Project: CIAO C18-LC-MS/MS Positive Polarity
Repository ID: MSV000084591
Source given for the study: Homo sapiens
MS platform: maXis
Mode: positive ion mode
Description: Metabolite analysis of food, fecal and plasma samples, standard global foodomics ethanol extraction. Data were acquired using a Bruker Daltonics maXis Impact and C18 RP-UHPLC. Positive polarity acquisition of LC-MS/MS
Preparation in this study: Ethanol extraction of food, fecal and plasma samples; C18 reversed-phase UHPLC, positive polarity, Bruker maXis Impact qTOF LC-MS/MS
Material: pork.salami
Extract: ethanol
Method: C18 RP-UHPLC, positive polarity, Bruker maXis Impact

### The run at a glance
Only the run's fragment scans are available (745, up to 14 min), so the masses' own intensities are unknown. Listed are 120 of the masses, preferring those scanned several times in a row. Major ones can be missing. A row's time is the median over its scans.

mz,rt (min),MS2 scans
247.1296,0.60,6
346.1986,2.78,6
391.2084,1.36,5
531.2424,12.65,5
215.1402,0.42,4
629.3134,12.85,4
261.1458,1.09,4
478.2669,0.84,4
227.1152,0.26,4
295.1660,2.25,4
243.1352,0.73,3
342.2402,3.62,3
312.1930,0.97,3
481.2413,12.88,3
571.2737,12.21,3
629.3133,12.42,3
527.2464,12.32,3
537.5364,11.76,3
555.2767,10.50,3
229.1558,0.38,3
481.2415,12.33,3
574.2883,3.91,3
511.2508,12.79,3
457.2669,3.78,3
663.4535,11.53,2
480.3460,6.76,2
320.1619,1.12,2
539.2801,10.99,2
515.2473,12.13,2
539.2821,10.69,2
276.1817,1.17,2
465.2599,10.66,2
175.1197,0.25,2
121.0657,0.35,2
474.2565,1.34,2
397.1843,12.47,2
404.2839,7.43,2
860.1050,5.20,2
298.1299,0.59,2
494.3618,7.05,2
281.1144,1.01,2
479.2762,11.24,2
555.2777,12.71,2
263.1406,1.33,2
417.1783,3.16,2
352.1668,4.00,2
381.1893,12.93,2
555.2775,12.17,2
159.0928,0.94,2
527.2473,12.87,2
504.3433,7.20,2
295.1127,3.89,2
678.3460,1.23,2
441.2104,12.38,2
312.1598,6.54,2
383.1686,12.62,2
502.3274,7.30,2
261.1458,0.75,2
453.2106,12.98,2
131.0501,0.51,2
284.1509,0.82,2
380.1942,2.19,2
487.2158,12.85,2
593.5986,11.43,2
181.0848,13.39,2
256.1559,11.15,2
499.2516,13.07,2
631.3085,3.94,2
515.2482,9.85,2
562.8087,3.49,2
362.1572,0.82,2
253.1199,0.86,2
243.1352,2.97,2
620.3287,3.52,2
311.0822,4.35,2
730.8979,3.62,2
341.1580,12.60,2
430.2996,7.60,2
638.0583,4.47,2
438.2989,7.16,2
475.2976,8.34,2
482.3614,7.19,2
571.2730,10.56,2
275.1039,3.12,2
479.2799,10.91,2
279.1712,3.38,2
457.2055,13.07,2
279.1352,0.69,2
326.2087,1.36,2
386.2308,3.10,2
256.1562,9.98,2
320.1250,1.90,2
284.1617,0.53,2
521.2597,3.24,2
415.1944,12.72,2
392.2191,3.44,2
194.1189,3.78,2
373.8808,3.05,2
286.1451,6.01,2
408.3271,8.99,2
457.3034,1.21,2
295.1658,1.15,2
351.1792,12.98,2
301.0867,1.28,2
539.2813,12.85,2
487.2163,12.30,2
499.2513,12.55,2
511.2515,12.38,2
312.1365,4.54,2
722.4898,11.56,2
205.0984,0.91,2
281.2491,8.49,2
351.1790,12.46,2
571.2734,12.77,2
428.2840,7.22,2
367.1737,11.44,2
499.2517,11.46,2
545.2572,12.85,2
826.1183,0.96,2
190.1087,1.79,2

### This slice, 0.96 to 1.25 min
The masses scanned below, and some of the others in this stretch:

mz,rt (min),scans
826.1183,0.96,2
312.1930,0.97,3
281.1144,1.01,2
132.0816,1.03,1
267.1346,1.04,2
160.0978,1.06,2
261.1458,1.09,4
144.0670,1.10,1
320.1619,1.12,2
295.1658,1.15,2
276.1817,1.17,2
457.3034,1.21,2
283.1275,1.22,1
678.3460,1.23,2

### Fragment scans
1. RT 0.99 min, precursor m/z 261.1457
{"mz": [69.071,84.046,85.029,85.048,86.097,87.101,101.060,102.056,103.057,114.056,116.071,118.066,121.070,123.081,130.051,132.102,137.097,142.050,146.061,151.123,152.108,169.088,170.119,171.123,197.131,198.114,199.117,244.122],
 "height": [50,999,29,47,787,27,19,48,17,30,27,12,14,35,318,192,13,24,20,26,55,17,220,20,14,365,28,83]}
Level 3: C11H20N2O5 | [M+H]+ | gamma-Glutamylleucine or isomer | CC(C)CC(NC(=O)CCC(N)C(=O)O)C(=O)O.
Fragment ions: 84.046 C4H6NO+; 86.097 C5H12N+; 130.051 C5H8NO3+; 132.102 C6H14NO2+; 142.050 C6H8NO3+; 152.108 C9H14NO+; 170.119 C9H16NO2+ (loss of C2H5NO3); 197.131 C10H17N2O2+ (loss of CH2O2 + H2O); 198.114 C10H16NO3+ (loss of CH5NO2)

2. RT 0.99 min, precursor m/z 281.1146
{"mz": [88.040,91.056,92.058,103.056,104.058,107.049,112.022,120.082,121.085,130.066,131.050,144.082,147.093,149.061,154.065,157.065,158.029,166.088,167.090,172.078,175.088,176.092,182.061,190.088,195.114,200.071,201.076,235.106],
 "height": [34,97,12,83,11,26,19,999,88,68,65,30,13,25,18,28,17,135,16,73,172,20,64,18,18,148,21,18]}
Level 2: Asp-Phe | C13H16N2O5 | [M+H]+ | NC(CC(=O)O)C(=O)NC(Cc1ccccc1)C(=O)O.
Fragment ions: 88.040 C3H6NO2+; 91.056 C7H7+ benzyl/tropylium; 103.056 C8H7+; 107.049 C7H7O+; 120.082 C8H10N+ phenylalanine immonium; 130.066 C9H8N+; 131.050 C9H7O+; 144.082 C10H10N+; 149.061 C9H9O2+ (piece *C(Cc1ccccc1)C(=O)O); 157.065 C11H9O+; 166.088 C9H12NO2+ (piece *NC(Cc1ccccc1)C(=O)O); 172.078 C11H10NO+; 175.088 C10H11N2O+; 182.061 C12H8NO+; 190.088 C11H12NO2+ (loss of C2H5NO3); 200.071 C12H10NO2+

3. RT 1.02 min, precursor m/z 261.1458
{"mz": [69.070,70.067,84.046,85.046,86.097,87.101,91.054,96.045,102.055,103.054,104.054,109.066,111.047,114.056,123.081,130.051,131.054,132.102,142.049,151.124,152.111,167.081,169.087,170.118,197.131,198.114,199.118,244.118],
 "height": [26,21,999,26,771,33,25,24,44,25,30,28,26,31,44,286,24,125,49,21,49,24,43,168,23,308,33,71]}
Formula C11H20N2O5, ion [M+H]+. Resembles gamma-Glutamylleucine (CC(C)CC(NC(=O)CCC(N)C(=O)O)C(=O)O) but not peak for peak; possibly an isomer.
Fragment ions: 69.070 C5H9+; 84.046 C4H6NO+; 86.097 C5H12N+; 130.051 C5H8NO3+; 132.102 C6H14NO2+; 170.118 C9H16NO2+ (loss of C2H5NO3); 197.131 C10H17N2O2+ (loss of CH2O2 + H2O); 198.114 C10H16NO3+ (loss of CH5NO2)

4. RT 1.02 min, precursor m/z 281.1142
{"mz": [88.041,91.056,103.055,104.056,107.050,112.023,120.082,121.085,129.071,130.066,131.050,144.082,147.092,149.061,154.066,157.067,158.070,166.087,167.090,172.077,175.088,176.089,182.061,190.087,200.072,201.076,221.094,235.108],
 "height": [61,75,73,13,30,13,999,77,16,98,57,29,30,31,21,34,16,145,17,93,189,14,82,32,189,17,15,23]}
[M+H]+ of Asp-Phe (C13H16N2O5); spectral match. NC(CC(=O)O)C(=O)NC(Cc1ccccc1)C(=O)O No standard was run, so an isomer is possible.
Fragment ions: 88.041 C3H6NO2+; 91.056 C7H7+ benzyl/tropylium; 103.055 C8H7+; 107.050 C7H7O+; 120.082 C8H10N+ phenylalanine immonium; 129.071 C10H9+; 130.066 C9H8N+; 131.050 C9H7O+; 144.082 C10H10N+; 149.061 C9H9O2+ (piece *C(Cc1ccccc1)C(=O)O); 157.067 C11H9O+; 166.087 C9H12NO2+ (piece *NC(Cc1ccccc1)C(=O)O); 172.077 C11H10NO+; 175.088 C10H11N2O+; 182.061 C12H8NO+; 190.087 C11H12NO2+ (loss of C2H5NO3); 200.072 C12H10NO2+; 221.094 C11H13N2O3+ (piece *C(N)C(=O)NC(Cc1ccccc1)C(=O)O); 235.108 C12H15N2O3+ (loss of CH2O2)

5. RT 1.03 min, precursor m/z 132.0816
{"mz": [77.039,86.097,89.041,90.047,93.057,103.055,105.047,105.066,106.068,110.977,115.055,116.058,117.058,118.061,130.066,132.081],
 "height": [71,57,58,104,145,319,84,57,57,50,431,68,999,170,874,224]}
Ion formula C9H10N+; adduct and structure open.
Fragment ions: 77.039 C6H5+ (loss of C3H5N); 90.047 C7H6+•; 103.055 C8H7+ (loss of CH3N); 115.055 C9H7+ (loss of NH3); 117.058 C8H7N+•; 132.081 precursor

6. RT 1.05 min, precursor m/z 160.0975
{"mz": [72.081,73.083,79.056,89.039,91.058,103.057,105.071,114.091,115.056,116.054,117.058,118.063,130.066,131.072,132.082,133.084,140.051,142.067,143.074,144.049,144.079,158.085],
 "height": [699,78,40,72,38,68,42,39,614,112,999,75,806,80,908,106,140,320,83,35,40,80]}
Likely formula C7H13NO3 ([M+H]+, ion C7H14NO3+). Some main peaks are unassigned, so the spectrum may be mixed.

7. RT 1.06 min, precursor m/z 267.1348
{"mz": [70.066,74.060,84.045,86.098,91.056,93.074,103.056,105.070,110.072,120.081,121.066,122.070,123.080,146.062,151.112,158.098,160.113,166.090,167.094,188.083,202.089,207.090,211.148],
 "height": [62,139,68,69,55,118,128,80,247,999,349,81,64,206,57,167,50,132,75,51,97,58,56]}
Tentative composition C13H19N2O4+.
Fragment ions: 70.066 C4H8N+; 74.060 C3H8NO+; 84.045 C4H6NO+; 86.098 C5H12N+; 91.056 C7H7+; 103.056 C8H7+; 105.070 C8H9+; 120.081 C8H10N+; 121.066 C8H9O+; 123.080 C8H11O+; 146.062 C9H8NO+; 158.098 C11H12N+; 160.113 C11H14N+; 202.089 C12H12NO2+

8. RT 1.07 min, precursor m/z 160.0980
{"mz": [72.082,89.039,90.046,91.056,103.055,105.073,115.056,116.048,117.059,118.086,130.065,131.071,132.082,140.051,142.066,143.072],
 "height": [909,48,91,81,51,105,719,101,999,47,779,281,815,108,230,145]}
Likely formula C7H13NO3 ([M+H]+, ion C7H14NO3+). Some main peaks are unassigned, so the spectrum may be mixed.

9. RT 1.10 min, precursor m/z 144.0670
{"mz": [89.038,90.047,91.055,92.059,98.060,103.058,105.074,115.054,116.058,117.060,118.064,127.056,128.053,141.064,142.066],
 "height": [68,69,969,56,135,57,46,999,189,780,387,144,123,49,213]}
Fragments with one fitting formula: 91.055 C7H7+. Commonly read as 91.055 (benzyl or tropylium), though other structures fit.

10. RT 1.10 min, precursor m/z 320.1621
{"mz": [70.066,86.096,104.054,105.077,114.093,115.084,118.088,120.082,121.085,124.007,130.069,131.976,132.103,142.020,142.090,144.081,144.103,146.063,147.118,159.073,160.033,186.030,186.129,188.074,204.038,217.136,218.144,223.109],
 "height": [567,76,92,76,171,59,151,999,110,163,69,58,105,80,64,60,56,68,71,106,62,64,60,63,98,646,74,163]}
Tentative composition C16H22N3O4+.
Fragment ions: 70.066 C4H8N+; 86.096 C5H12N+; 114.093 C6H12NO+; 118.088 C5H12NO2+; 120.082 C8H10N+; 132.103 C6H14NO2+; 144.081 C10H10N+; 144.103 C7H14NO2+; 147.118 C11H15+; 186.129 C13H16N+; 217.136 C13H17N2O+; 223.109 C11H15N2O3+ (loss of C5H7NO)

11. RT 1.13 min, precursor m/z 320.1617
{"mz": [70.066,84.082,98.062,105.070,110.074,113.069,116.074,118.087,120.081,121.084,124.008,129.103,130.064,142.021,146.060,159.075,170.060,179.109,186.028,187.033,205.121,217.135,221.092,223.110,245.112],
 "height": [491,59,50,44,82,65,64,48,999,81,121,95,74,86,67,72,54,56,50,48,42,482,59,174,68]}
Tentatively Pro-Phe-Gly, O=C(O)CNC(=O)C(Cc1ccccc1)NC(=O)C1CCCN1 or a related isomer (C16H21N3O4, [M+H]+).
Fragment ions: 70.066 C4H8N+; 84.082 C5H10N+; 98.062 C5H8NO+; 105.070 C8H9+; 118.087 C5H12NO2+; 120.081 C8H10N+; 129.103 C6H13N2O+; 179.109 C11H15O2+; 205.121 C8H17N2O4+; 217.135 C13H17N2O+; 223.110 C11H15N2O3+ (loss of C5H7NO)
Structure candidates for C16H21N3O4 [M+H]+, most likely first: Pro-Phe-Gly, O=C(O)CNC(=O)C(Cc1ccccc1)NC(=O)C1CCCN1 (0.36); not listed (0.64)

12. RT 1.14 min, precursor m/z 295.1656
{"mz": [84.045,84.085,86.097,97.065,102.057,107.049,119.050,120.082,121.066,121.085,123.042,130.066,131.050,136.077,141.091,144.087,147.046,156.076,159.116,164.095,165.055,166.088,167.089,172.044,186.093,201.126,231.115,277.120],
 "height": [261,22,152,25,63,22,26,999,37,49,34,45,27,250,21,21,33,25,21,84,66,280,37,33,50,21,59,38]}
Fragments with one fitting formula: 120.082 C8H10N+, 102.057 C4H8NO2+, 86.097 C5H12N+, 84.045 C4H6NO+. Commonly read as 120.082 (phenylalanine immonium), 86.097 (leucine or isoleucine immonium), 84.045 (glutamate or glutamine fragment), though other structures fit. Tentative formulas, best first: C15H23N2O4+, score 0.32. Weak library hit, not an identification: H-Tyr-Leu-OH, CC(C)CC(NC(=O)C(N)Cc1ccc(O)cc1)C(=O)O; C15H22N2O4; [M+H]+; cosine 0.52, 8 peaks.

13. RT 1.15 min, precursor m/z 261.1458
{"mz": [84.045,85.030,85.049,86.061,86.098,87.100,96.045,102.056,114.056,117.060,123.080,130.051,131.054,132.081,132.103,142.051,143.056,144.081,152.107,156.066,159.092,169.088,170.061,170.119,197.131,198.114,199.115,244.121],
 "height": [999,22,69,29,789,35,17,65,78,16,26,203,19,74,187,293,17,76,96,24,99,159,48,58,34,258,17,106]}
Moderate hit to gamma-Glutamylleucine, CC(C)CC(NC(=O)CCC(N)C(=O)O)C(=O)O; C11H20N2O5 as [M+H]+. The formula is firmer than the structure.
Fragment ions: 84.045 C4H6NO+; 86.098 C5H12N+; 130.051 C5H8NO3+; 132.103 C6H14NO2+; 142.051 C6H8NO3+; 152.107 C9H14NO+; 170.119 C9H16NO2+ (loss of C2H5NO3); 197.131 C10H17N2O2+ (loss of CH2O2 + H2O); 198.114 C10H16NO3+ (loss of CH5NO2)

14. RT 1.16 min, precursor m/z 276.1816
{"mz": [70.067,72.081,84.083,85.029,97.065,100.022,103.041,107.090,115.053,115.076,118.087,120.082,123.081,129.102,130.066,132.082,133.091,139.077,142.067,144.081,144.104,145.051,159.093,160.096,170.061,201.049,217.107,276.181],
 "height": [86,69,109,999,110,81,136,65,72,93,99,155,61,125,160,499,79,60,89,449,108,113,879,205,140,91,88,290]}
CAR 6:0;O, C13H25NO5, [M+H]+; acylcarnitine by its class-specific fragments.
Fragment ions: 70.067 C4H8N+; 72.081 C4H10N+; 84.083 C5H10N+; 85.029 C4H5O2+; 97.065 C6H9O+; 115.076 C6H11O2+; 118.087 C5H12NO2+; 120.082 C8H10N+; 123.081 C8H11O+; 130.066 C9H8N+; 132.082 C9H10N+; 139.077 C8H11O2+; 142.067 C10H8N+; 144.081 C10H10N+; 145.051 C6H9O4+; 217.107 C10H17O5+ (loss of C3H9N); 276.181 precursor

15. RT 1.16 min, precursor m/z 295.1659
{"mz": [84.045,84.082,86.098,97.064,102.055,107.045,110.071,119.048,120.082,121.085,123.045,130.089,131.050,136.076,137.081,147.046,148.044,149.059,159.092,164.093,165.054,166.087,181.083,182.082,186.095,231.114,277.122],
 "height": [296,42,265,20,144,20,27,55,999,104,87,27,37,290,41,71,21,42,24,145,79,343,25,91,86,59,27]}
Tentatively H-Leu-Tyr-OH, CC(C)CC(N)C(=O)NC(Cc1ccc(O)cc1)C(=O)O or a related isomer (C15H22N2O4, [M+H]+).
Fragment ions: 84.045 C4H6NO+; 84.082 C5H10N+; 86.098 C5H12N+; 102.055 C4H8NO2+; 120.082 C8H10N+; 123.045 C7H7O2+; 136.076 C8H10NO+; 147.046 C9H7O2+; 164.093 C6H14NO4+; 166.087 C9H12NO2+; 182.082 C9H12NO3+; 231.114 C13H15N2O2+

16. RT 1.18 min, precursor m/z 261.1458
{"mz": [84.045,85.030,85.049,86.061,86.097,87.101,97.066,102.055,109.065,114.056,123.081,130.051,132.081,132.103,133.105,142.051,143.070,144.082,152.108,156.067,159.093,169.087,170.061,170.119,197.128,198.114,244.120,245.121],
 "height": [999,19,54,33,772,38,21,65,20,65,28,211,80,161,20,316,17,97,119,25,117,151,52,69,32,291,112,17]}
[M+H]+ of C11H20N2O5: gamma-Glutamylleucine, CC(C)CC(NC(=O)CCC(N)C(=O)O)C(=O)O, or an isomer much like it.
Fragment ions: 84.045 C4H6NO+; 86.097 C5H12N+; 102.055 C4H8NO2+; 114.056 C5H8NO2+; 130.051 C5H8NO3+; 132.081 C9H10N+; 132.103 C6H14NO2+; 142.051 C6H8NO3+; 144.082 C10H10N+; 152.108 C9H14NO+; 159.093 C10H11N2+; 169.087 C9H13O3+ (loss of C2H8N2O2); 170.119 C9H16NO2+ (loss of C2H5NO3); 198.114 C10H16NO3+ (loss of CH5NO2); 244.120 C11H18NO5+ (loss of NH3)
Structure candidates for C11H20N2O5 [M+H]+, most likely first: gamma-Glutamylleucine, CC(C)CC(NC(=O)CCC(N)C(=O)O)C(=O)O (0.47); gamma-Glu-Ile, CCC(C)C(NC(=O)CCC(N)C(=O)O)C(=O)O (0.05); CC(C)CC(NC(CCC(N)=O)C(=O)O)C(=O)O (0.04); Glu-Leu, CC(C)CC(NC(=O)C(N)CCC(=O)O)C(=O)O (0.03); not listed (0.41)

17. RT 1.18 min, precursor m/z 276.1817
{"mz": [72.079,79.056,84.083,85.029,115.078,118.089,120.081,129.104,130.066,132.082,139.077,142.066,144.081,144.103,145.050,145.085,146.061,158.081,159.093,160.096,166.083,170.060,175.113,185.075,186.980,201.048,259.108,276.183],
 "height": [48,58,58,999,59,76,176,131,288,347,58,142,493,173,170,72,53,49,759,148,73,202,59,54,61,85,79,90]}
Lipid: CAR 6:0;O (C13H25NO5, [M+H]+).
Fragment ions: 79.056 C6H7+; 85.029 C4H5O2+; 120.081 C8H10N+; 130.066 C9H8N+; 132.082 C9H10N+; 139.077 C8H11O2+; 142.066 C10H8N+; 144.081 C10H10N+; 144.103 C7H14NO2+; 145.050 C6H9O4+; 146.061 C9H8NO+; 175.113 C12H15O+; 276.183 precursor

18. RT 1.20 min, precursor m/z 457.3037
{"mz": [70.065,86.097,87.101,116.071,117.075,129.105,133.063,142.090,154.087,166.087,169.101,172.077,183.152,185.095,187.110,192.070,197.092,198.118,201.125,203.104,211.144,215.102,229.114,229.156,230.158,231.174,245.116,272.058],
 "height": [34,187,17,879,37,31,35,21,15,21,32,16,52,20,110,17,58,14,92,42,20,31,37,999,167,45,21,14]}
Ion formula C22H41N4O6+; adduct and structure open.
Fragment ions: 86.097 C5H12N+; 116.071 C5H10NO2+; 183.152 C10H19N2O+; 187.110 C8H15N2O3+; 197.092 C9H13N2O3+; 201.125 C9H17N2O3+; 203.104 C8H15N2O4+; 229.156 C11H21N2O3+; 231.174 C11H23N2O3+

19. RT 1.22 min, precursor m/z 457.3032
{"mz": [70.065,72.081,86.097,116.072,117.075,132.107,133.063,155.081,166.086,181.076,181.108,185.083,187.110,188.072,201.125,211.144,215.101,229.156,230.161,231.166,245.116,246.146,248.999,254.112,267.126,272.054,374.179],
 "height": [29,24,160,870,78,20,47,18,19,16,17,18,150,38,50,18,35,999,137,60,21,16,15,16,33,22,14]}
Ion formula C22H41N4O6+; adduct and structure open. Likely class: Carboxylic acids and derivatives.
Fragment ions: 86.097 C5H12N+; 116.072 C5H10NO2+; 133.063 C4H9N2O3+; 187.110 C8H15N2O3+; 201.125 C9H17N2O3+; 229.156 C11H21N2O3+

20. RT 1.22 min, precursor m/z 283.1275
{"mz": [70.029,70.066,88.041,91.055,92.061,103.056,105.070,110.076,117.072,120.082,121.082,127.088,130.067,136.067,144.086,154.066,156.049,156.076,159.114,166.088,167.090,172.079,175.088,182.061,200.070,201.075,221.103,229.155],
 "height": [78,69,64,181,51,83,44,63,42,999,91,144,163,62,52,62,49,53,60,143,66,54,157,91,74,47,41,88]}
Likely gamma-Glutamylleucine, CC(C)CC(NC(=O)CCC(N)C(=O)O)C(=O)O or a close isomer (C11H20N2O5, [M+Na]+). Another ion of the same compound would help confirm this.
Fragment ions: 70.029 C3H4NO+; 70.066 C4H8N+; 88.041 C3H6NO2+; 91.055 C7H7+; 103.056 C8H7+; 105.070 C8H9+; 117.072 C9H9+; 120.082 C8H10N+; 127.088 C6H11N2O+; 130.067 C9H8N+; 154.066 C11H8N+; 159.114 C7H15N2O2+; 166.088 C9H12NO2+; 175.088 C10H11N2O+; 201.075 C7H14NaO5+ (loss of C4H6N2)

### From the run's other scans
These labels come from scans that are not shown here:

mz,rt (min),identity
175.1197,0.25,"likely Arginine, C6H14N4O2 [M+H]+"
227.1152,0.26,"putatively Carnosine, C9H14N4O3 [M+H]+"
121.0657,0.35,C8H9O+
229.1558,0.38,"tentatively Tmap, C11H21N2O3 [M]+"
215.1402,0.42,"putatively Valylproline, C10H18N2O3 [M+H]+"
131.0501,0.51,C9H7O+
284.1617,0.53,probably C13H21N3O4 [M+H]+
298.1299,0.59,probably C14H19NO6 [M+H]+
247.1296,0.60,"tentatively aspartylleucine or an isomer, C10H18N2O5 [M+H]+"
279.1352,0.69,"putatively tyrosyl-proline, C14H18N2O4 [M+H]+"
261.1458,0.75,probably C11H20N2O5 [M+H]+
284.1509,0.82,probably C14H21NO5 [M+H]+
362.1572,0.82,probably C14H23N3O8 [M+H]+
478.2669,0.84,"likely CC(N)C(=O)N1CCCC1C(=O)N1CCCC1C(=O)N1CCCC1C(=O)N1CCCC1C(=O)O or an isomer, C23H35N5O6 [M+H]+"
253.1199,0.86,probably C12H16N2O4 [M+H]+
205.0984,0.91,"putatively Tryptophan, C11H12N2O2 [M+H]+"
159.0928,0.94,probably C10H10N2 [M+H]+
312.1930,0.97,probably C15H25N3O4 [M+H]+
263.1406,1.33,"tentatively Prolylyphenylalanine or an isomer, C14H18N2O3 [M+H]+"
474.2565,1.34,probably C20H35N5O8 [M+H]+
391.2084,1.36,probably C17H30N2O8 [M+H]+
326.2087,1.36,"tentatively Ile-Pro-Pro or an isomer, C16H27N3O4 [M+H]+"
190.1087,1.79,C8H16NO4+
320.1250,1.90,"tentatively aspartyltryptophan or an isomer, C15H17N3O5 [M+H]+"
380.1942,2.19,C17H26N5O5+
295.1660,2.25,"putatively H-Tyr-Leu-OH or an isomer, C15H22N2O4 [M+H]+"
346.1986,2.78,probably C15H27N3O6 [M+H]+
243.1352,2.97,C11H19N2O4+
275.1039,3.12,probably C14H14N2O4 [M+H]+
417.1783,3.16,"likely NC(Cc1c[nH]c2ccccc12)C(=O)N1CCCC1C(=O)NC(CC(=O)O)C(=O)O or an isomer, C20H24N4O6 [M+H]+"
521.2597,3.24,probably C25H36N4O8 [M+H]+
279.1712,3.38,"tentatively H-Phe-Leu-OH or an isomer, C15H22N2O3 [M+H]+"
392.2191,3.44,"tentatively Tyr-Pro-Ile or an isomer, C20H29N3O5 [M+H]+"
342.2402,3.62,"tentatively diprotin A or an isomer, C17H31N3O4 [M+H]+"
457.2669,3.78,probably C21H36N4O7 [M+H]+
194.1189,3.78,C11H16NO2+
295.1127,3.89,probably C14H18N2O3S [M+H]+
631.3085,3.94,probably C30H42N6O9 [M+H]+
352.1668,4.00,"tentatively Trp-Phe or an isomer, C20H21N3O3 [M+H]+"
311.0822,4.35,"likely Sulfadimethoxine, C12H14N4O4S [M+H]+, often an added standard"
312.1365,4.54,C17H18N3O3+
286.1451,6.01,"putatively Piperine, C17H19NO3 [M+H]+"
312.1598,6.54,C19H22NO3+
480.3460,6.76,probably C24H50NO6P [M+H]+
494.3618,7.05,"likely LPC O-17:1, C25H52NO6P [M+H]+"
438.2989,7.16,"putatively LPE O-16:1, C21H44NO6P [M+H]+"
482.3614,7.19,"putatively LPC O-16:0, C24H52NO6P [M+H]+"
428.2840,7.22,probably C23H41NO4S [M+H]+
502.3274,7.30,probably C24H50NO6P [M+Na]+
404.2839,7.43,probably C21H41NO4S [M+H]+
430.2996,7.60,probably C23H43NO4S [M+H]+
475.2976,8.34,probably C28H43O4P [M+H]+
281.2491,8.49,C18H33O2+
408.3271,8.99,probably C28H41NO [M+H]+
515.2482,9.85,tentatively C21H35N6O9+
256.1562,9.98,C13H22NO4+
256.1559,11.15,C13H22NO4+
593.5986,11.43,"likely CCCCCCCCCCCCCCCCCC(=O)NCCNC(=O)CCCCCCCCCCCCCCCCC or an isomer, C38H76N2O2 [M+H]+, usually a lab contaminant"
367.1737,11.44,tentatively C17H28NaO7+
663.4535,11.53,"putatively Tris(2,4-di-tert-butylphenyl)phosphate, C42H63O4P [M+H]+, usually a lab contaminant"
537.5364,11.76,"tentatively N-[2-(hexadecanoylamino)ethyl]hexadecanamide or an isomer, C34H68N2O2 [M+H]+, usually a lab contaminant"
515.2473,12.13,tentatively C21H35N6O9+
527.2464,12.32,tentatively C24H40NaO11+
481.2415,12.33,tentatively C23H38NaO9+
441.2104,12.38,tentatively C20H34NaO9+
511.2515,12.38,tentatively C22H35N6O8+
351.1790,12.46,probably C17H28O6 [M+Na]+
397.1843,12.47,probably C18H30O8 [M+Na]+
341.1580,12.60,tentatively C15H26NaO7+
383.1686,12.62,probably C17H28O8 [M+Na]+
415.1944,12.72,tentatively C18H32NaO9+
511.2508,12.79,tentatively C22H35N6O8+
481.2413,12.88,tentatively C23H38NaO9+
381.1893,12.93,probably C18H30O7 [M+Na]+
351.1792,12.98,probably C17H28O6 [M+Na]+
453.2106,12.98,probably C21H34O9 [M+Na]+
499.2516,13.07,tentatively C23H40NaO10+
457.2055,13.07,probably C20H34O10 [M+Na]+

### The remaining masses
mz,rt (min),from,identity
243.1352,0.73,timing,probably [M+H-H2O]+ of the molecule that gives 261.1458 (C11H20N2O5)
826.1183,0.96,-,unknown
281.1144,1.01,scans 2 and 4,"putatively Asp-Phe, C13H16N2O5 [M+H]+"
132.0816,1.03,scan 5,C9H10N+
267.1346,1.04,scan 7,tentatively C13H19N2O4+
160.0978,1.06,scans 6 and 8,probably C7H13NO3 [M+H]+ (the spectrum may be mixed)
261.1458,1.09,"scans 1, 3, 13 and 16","gamma-Glutamylleucine or an isomer, C11H20N2O5 [M+H]+"
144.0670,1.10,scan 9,unknown
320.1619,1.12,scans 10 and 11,"tentatively Pro-Phe-Gly or an isomer, C16H21N3O4 [M+H]+"
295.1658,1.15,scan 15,"tentatively H-Leu-Tyr-OH or an isomer, C15H22N2O4 [M+H]+"
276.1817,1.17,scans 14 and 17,"CAR 6:0;O, C13H25NO5 [M+H]+"
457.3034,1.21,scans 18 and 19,C22H41N4O6+
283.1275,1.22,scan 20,"likely gamma-Glutamylleucine or an isomer, C11H20N2O5 [M+Na]+"
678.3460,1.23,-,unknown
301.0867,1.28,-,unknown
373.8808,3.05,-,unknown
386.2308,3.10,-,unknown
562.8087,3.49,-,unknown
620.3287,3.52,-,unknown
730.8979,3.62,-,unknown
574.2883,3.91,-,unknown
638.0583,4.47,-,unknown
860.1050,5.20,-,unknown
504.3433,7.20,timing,probably [M+Na]+ of the molecule that gives 482.3614 (putatively LPC O-16:0)
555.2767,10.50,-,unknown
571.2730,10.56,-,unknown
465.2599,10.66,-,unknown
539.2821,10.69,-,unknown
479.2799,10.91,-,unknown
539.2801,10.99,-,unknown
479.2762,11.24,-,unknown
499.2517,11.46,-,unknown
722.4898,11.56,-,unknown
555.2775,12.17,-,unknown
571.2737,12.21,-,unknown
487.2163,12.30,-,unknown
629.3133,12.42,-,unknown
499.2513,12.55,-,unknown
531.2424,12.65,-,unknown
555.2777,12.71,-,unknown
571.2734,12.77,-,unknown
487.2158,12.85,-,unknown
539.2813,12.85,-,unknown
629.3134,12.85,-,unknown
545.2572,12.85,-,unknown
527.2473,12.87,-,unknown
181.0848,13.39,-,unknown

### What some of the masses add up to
- At 0.75 min, 2 masses probably come from one molecule, C11H20N2O5: 261.1458 [M+H]+ and 243.1352 [M+H-H2O]+.
- At 7.19 min, 2 masses probably come from one molecule, putatively LPC O-16:0 (C24H52NO6P): 482.3614 [M+H]+ and 504.3433 [M+Na]+.